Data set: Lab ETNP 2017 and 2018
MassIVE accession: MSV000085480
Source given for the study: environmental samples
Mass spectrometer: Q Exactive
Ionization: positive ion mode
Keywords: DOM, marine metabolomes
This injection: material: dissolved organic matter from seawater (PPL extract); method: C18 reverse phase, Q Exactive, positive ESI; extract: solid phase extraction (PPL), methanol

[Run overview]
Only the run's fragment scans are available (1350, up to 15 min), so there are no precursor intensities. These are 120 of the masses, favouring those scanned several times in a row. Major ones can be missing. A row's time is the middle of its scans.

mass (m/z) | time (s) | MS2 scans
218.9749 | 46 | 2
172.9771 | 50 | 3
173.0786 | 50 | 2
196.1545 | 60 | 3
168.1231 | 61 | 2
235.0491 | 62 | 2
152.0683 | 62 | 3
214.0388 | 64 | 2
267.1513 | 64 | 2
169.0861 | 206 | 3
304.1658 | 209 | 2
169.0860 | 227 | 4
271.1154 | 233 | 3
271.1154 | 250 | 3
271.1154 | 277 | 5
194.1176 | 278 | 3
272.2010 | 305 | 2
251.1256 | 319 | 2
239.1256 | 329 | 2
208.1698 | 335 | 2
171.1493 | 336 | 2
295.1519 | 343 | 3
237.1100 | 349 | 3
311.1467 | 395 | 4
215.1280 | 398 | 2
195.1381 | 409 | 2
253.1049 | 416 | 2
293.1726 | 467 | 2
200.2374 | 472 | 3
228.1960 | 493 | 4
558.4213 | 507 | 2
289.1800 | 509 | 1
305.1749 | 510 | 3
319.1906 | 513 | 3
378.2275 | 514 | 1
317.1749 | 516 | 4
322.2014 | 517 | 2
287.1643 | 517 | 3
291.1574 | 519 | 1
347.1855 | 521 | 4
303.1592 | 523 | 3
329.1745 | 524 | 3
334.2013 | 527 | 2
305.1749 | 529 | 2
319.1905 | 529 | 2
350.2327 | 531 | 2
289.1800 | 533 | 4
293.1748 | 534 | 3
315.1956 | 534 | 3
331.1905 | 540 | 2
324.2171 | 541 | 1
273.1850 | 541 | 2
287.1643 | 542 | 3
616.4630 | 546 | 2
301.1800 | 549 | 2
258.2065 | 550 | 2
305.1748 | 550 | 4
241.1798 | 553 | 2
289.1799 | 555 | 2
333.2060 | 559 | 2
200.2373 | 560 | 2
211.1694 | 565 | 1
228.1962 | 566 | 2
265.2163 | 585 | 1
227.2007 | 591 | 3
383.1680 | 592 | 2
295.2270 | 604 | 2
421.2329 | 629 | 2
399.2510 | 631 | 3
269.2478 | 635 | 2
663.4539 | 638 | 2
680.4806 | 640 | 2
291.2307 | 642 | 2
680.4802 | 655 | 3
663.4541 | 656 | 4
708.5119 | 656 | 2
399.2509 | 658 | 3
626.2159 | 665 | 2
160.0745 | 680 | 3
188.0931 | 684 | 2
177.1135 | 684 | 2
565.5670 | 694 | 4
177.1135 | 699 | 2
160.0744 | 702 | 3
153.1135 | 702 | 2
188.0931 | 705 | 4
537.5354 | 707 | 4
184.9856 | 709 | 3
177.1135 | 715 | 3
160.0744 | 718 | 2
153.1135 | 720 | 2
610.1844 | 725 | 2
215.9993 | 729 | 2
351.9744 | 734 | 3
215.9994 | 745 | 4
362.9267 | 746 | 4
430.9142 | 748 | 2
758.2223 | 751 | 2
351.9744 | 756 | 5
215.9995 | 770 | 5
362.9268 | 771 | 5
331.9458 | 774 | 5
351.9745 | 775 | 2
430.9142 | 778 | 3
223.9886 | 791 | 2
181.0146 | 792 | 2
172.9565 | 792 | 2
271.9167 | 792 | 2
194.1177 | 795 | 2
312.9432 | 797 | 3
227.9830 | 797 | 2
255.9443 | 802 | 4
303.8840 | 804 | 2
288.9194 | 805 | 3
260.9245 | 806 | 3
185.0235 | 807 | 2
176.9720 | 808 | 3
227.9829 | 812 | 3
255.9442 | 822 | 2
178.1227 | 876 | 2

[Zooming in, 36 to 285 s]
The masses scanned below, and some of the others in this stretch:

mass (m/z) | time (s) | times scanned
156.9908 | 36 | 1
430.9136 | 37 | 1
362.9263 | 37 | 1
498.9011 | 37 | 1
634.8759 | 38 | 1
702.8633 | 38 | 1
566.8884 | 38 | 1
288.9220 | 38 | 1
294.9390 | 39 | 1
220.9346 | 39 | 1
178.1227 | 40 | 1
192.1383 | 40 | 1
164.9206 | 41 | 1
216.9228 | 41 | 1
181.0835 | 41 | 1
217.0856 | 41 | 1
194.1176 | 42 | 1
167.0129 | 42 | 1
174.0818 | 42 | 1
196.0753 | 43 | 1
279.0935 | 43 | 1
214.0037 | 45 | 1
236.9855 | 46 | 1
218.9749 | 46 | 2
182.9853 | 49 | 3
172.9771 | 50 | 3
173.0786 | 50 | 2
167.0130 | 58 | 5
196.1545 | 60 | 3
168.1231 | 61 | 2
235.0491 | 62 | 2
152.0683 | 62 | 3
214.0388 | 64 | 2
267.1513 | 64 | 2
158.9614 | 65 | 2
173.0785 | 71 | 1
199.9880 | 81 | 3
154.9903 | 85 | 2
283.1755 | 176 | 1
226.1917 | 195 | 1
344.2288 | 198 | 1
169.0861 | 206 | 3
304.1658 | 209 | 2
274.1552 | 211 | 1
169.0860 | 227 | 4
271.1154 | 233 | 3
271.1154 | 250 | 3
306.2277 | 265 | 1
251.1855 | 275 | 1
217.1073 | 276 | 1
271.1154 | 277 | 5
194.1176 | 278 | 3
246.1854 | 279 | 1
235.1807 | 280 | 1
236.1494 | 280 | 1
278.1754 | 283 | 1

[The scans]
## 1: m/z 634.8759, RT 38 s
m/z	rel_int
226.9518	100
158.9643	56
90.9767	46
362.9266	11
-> Reads as salt cluster ion. Confidence 0.80.

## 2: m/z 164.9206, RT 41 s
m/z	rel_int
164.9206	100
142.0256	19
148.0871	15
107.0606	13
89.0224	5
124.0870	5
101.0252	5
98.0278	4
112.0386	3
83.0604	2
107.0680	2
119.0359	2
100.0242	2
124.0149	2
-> No formula scored well. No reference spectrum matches.

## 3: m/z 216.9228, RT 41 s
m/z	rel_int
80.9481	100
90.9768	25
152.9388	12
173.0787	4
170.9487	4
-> Reads as salt cluster ion (C2H2O4ClNa4+). Confidence 0.97.

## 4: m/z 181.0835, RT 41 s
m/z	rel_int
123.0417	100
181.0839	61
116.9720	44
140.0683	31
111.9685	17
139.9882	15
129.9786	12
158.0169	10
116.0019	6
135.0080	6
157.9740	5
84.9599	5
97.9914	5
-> Ion formula probably C8H14NaO3+.

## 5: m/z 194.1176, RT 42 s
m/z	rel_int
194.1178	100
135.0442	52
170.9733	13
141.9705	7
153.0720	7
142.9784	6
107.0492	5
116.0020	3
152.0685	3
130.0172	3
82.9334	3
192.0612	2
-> The ion is C11H16NO2+. This scan alone may not settle the call. Confidence 0.95.
Peak formulas, by exact mass: 107.0492 C7H7O+ loss of C4H9NO; 135.0442 C8H7O2+ loss of C3H9N; 194.1178 precursor

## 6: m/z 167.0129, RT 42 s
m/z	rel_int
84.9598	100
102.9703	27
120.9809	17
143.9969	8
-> Reads as inorganic or metal-containing ion. Confidence 0.80.

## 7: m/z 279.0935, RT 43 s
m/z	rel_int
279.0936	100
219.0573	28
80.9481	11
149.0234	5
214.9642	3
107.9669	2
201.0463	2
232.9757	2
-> Ion formula probably C18H16OP+. This scan alone may not settle the call.

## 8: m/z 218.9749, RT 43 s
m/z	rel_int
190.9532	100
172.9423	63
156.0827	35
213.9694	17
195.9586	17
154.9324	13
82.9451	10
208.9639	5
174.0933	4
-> Reads as inorganic or metal-containing ion. Confidence 0.80.

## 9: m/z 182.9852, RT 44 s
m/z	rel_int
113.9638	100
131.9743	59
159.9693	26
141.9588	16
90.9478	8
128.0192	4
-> Reads as inorganic or metal-containing ion. Confidence 0.80.

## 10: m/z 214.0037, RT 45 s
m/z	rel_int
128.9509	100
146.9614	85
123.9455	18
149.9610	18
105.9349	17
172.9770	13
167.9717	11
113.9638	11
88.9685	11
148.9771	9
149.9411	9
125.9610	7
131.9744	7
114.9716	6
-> Reads as inorganic or metal-containing ion. Confidence 0.80.

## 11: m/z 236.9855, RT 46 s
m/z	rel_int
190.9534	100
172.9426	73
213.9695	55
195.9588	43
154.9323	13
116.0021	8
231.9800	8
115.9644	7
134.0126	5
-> Reads as inorganic or metal-containing ion. Confidence 0.80.

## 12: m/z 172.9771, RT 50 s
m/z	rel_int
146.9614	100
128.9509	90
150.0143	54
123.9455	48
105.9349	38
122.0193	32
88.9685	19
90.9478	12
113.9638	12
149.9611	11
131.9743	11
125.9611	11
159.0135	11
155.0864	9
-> Reads as inorganic or metal-containing ion. Confidence 0.80.

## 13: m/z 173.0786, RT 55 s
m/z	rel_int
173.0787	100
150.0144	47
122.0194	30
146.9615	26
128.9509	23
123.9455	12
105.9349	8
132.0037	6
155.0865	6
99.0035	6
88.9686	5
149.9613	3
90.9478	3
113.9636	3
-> Ion formula probably C6H14NaO4+. This scan alone may not settle the call. Much of the strong signal is not assigned to this ion.

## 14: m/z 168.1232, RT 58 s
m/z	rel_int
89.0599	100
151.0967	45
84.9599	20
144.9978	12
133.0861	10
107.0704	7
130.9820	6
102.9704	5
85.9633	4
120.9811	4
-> Likely Triethylene glycol, OCCOCCOCCO (C6H14O4, [M+NH4]+). Confidence 0.81. Class: Organooxygen compounds.
Candidates for C6H14O4 [M+NH4]+, with the chance of each: 0.81 Triethylene glycol, OCCOCCOCCO; 0.19 none of these
Peak formulas, by exact mass: 89.0599 C4H9O2+ (piece *CCOCCO); 107.0704 C4H11O3+ (piece *OCCOCCO); 133.0861 C6H13O3+ loss of H2O + NH3; 151.0967 C6H15O4+ loss of NH3

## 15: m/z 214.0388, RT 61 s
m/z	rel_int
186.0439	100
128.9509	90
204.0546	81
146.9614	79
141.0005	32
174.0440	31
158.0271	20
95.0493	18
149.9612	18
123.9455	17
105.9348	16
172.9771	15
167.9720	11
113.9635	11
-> Reads as calcium adduct ion (CaC8H11N2ONa+). Confidence 0.61.

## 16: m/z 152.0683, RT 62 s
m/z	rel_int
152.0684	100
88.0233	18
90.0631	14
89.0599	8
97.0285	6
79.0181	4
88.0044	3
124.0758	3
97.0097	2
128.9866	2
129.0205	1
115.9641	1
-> The ion is C6H11NNaO2+. Another ion of the same compound would help confirm this.

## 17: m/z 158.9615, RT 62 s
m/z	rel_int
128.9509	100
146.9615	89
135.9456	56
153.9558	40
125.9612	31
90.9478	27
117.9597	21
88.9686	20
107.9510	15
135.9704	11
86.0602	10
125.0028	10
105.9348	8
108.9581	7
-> Reads as salt cluster ion. Confidence 0.80.

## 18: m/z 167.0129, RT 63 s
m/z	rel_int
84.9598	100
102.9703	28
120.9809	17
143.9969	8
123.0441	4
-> Reads as inorganic or metal-containing ion. Confidence 0.80.

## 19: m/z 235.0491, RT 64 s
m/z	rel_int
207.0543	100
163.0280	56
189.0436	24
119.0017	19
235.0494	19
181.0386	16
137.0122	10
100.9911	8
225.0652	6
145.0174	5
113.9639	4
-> Reads as metal adduct ion. Confidence 0.90.

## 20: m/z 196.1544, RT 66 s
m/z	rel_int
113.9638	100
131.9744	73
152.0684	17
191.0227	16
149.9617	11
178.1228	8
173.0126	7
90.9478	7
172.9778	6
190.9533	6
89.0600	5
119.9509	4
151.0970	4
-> Reads as inorganic or metal-containing ion. This scan alone may not settle the call. Confidence 0.78.

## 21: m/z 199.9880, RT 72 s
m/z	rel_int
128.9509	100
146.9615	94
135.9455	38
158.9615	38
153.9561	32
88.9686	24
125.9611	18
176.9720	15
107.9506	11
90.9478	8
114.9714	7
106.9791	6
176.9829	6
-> Reads as inorganic or metal-containing ion. Confidence 0.80.

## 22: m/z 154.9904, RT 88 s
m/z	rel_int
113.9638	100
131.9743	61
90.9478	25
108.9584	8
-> Reads as iron adduct ion (FeC4H7N2O+). Confidence 0.92.

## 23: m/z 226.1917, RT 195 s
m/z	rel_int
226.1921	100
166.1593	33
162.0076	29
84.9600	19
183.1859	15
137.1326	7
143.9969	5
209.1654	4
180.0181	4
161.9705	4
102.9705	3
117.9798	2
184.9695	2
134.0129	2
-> Ion formula probably C12H24N3O+. Another ion of the same compound would help confirm this.

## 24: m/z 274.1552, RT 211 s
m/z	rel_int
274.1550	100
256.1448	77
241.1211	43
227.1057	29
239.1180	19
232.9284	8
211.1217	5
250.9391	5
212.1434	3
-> Likely formula C15H19N3O2 ([M+H]+, ion C15H20N3O2+). Confidence 0.87.
Peak formulas, by exact mass: 227.1057 C13H13N3O+•; 239.1180 C15H15N2O+ loss of H2O + NH3; 241.1211 C14H15N3O+•; 256.1448 C15H18N3O+ loss of H2O; 274.1550 precursor

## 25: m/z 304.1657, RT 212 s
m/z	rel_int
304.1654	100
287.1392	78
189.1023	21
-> The ion is C16H22N3O3+. Confidence 0.97.
Peak formulas, by exact mass: 189.1023 C11H13N2O+; 287.1392 C16H19N2O3+ loss of NH3; 304.1654 precursor

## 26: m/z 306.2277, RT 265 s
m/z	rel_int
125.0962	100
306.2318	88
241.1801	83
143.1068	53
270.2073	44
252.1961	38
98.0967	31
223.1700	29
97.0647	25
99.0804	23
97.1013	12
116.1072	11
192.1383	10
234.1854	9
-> Neutral losses: 2 H2O to 270.2073, 3 H2O to 252.1961. Tentative formulas, best first: C15H32NO5+ 0.88. If C15H32NO5+: fragment formulas: 270.2073 C15H28NO3+, 252.1961 C15H26NO2+, 241.1801 C14H25O3+, 234.1854 C15H24NO+, 223.1700 C14H23O2+, 192.1383 C12H18NO+, 143.1068 C8H15O2+, 125.0962 C8H13O+, 99.0804 C6H11O+, 97.1013 C7H13+, 97.0647 C6H9O+. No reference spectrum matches.

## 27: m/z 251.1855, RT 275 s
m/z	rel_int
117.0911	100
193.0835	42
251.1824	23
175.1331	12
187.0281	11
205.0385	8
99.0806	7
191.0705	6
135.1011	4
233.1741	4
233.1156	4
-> Likely formula C12H26O5 ([M+H]+, ion C12H27O5+). Confidence 0.98. Class: Organooxygen compounds.
Candidates for C12H26O5 [M+H]+, with the chance of each: 0.45 Tetrapropylene glycol, CC(O)COC(C)COC(C)COC(C)CO; 0.08 CC(O)COC(C)COCC(C)OCC(C)O; 0.07 CC(O)COCC(C)OC(C)COCC(C)O; 0.05 1-[2-[2-(2-hydroxypropoxy)propoxy]propoxy]propan-2-ol, CC(O)COCC(C)OCC(C)OCC(C)O; 0.03 CC(CO)OC(C)COCC(C)OC(C)CO (in silico); 0.32 none of these
Peak formulas, by exact mass: 99.0806 C6H11O+; 117.0911 C6H13O2+; 135.1011 C6H15O3+; 175.1331 C9H19O3+ loss of C3H8O2; 233.1741 C12H25O4+ loss of H2O

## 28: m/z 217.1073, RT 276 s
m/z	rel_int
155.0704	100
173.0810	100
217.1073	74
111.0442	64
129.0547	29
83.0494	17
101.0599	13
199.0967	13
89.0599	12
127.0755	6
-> The ion is C10H17O5+. Confidence 0.99.
Peak formulas, by exact mass: 83.0494 C5H7O+; 89.0599 C4H9O2+; 101.0599 C5H9O2+; 111.0442 C6H7O2+; 127.0755 C7H11O2+ loss of C3H6O3; 129.0547 C6H9O3+ loss of C4H8O2; 155.0704 C8H11O3+ loss of C2H6O2; 173.0810 C8H13O4+ loss of C2H4O; 199.0967 C10H15O4+ loss of H2O; 217.1073 precursor

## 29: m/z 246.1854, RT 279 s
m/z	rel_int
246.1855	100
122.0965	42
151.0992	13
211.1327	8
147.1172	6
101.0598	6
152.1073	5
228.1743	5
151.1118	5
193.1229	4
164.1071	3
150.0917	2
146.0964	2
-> The ion is C16H24NO+. Confidence 0.95.
Peak formulas, by exact mass: 122.0965 C8H12N+; 146.0964 C10H12N+; 147.1172 C11H15+ loss of C5H9NO; 150.0917 C9H12NO+ loss of C7H12; 151.0992 C9H13NO+•; 151.1118 C10H15O+ loss of C6H9N; 152.1073 C9H14NO+ loss of C7H10; 164.1071 C10H14NO+ loss of C6H10; 228.1743 C16H22N+ loss of H2O; 246.1855 precursor

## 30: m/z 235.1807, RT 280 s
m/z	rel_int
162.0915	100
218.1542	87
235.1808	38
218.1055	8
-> Likely formula C14H22N2O ([M+H]+, ion C14H23N2O+). Confidence 0.72.
Peak formulas, by exact mass: 162.0915 C10H12NO+ loss of C4H11N; 218.1542 C14H20NO+ loss of NH3; 235.1808 precursor

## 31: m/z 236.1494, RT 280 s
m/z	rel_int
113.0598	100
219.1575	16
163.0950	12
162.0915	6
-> Ion formula probably C10H22NO5+. Confidence 0.87.
Candidates for C10H18O5 [M+NH4]+, with the chance of each: 0.15 2-[2-(2-hydroxyethoxy)ethoxy]ethyl 2-methylprop-2-enoate, C=C(C)C(=O)OCCOCCOCCO; 0.85 none of these
Peak formulas, by exact mass: 113.0598 C6H9O2+

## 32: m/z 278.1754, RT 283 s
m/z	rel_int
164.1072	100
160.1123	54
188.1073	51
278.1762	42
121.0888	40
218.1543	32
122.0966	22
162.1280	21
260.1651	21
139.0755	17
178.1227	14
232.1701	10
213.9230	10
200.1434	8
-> Likely formula C16H23NO3 ([M+H]+, ion C16H24NO3+). Confidence 0.85.
Peak formulas, by exact mass: 121.0888 C8H11N+•; 122.0966 C8H12N+; 139.0755 C8H11O2+; 160.1123 C11H14N+; 162.1280 C11H16N+; 164.1072 C10H14NO+; 178.1227 C11H16NO+; 188.1073 C12H14NO+ loss of C4H10O2; 200.1434 C14H18N+ loss of C2H6O3; 218.1543 C14H20NO+ loss of C2H4O2; 232.1701 C15H22NO+ loss of CH2O2; 260.1651 C16H22NO2+ loss of H2O; 278.1762 precursor

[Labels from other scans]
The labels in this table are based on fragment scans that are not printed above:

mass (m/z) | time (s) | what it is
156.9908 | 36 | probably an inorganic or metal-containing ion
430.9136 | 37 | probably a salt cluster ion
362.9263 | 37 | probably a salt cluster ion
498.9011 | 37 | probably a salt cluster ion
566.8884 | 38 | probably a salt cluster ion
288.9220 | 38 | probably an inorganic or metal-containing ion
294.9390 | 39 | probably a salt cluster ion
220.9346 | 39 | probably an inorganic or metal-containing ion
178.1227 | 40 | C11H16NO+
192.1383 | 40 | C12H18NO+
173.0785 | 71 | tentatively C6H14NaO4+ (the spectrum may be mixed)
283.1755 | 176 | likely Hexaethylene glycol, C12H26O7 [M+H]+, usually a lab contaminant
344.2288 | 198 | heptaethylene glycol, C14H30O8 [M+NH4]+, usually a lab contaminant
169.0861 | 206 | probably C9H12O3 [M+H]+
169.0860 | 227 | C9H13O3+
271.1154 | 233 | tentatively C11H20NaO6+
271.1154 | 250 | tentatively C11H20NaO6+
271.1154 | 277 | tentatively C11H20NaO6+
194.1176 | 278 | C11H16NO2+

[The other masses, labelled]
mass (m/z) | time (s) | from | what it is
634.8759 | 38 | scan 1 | probably a salt cluster ion
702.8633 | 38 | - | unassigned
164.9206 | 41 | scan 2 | unassigned
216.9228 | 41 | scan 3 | probably a salt cluster ion
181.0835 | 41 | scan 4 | tentatively C8H14NaO3+
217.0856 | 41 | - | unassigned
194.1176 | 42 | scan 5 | probably C11H16NO2+
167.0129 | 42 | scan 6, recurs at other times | probably an inorganic or metal-containing ion (perhaps background, or a peak's tail)
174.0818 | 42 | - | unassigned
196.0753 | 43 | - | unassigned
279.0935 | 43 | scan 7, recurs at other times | tentatively C18H16OP+ (perhaps background, or a peak's tail)
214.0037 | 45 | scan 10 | probably an inorganic or metal-containing ion
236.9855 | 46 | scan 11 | probably an inorganic or metal-containing ion
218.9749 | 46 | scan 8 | probably an inorganic or metal-containing ion
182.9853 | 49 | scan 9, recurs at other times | probably an inorganic or metal-containing ion (perhaps background, or a peak's tail)
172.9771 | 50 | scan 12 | probably an inorganic or metal-containing ion
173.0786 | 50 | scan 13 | tentatively C6H14NaO4+ (the spectrum may be mixed)
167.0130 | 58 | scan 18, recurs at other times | probably an inorganic or metal-containing ion (perhaps background, or a peak's tail)
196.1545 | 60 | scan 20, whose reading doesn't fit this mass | unassigned
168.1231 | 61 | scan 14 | likely Triethylene glycol, C6H14O4 [M+NH4]+, usually a lab contaminant
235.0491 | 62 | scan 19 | probably a metal adduct ion
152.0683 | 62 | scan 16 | probably C6H11NNaO2+
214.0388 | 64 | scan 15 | probably a calcium adduct ion
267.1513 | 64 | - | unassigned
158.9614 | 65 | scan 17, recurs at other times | probably a salt cluster ion (perhaps background, or a peak's tail)
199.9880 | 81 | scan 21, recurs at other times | probably an inorganic or metal-containing ion (perhaps background, or a peak's tail)
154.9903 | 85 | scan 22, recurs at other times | probably an iron adduct ion (perhaps background, or a peak's tail)
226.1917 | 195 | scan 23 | tentatively C12H24N3O+
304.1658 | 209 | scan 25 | C16H22N3O3+
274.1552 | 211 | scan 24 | probably C15H19N3O2 [M+H]+
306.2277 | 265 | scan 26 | unassigned
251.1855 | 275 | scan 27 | probably C12H26O5 [M+H]+
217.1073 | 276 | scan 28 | C10H17O5+
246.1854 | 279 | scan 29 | C16H24NO+
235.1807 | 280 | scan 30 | probably C14H22N2O [M+H]+
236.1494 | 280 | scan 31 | tentatively C10H22NO5+
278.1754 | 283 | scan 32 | probably C16H23NO3 [M+H]+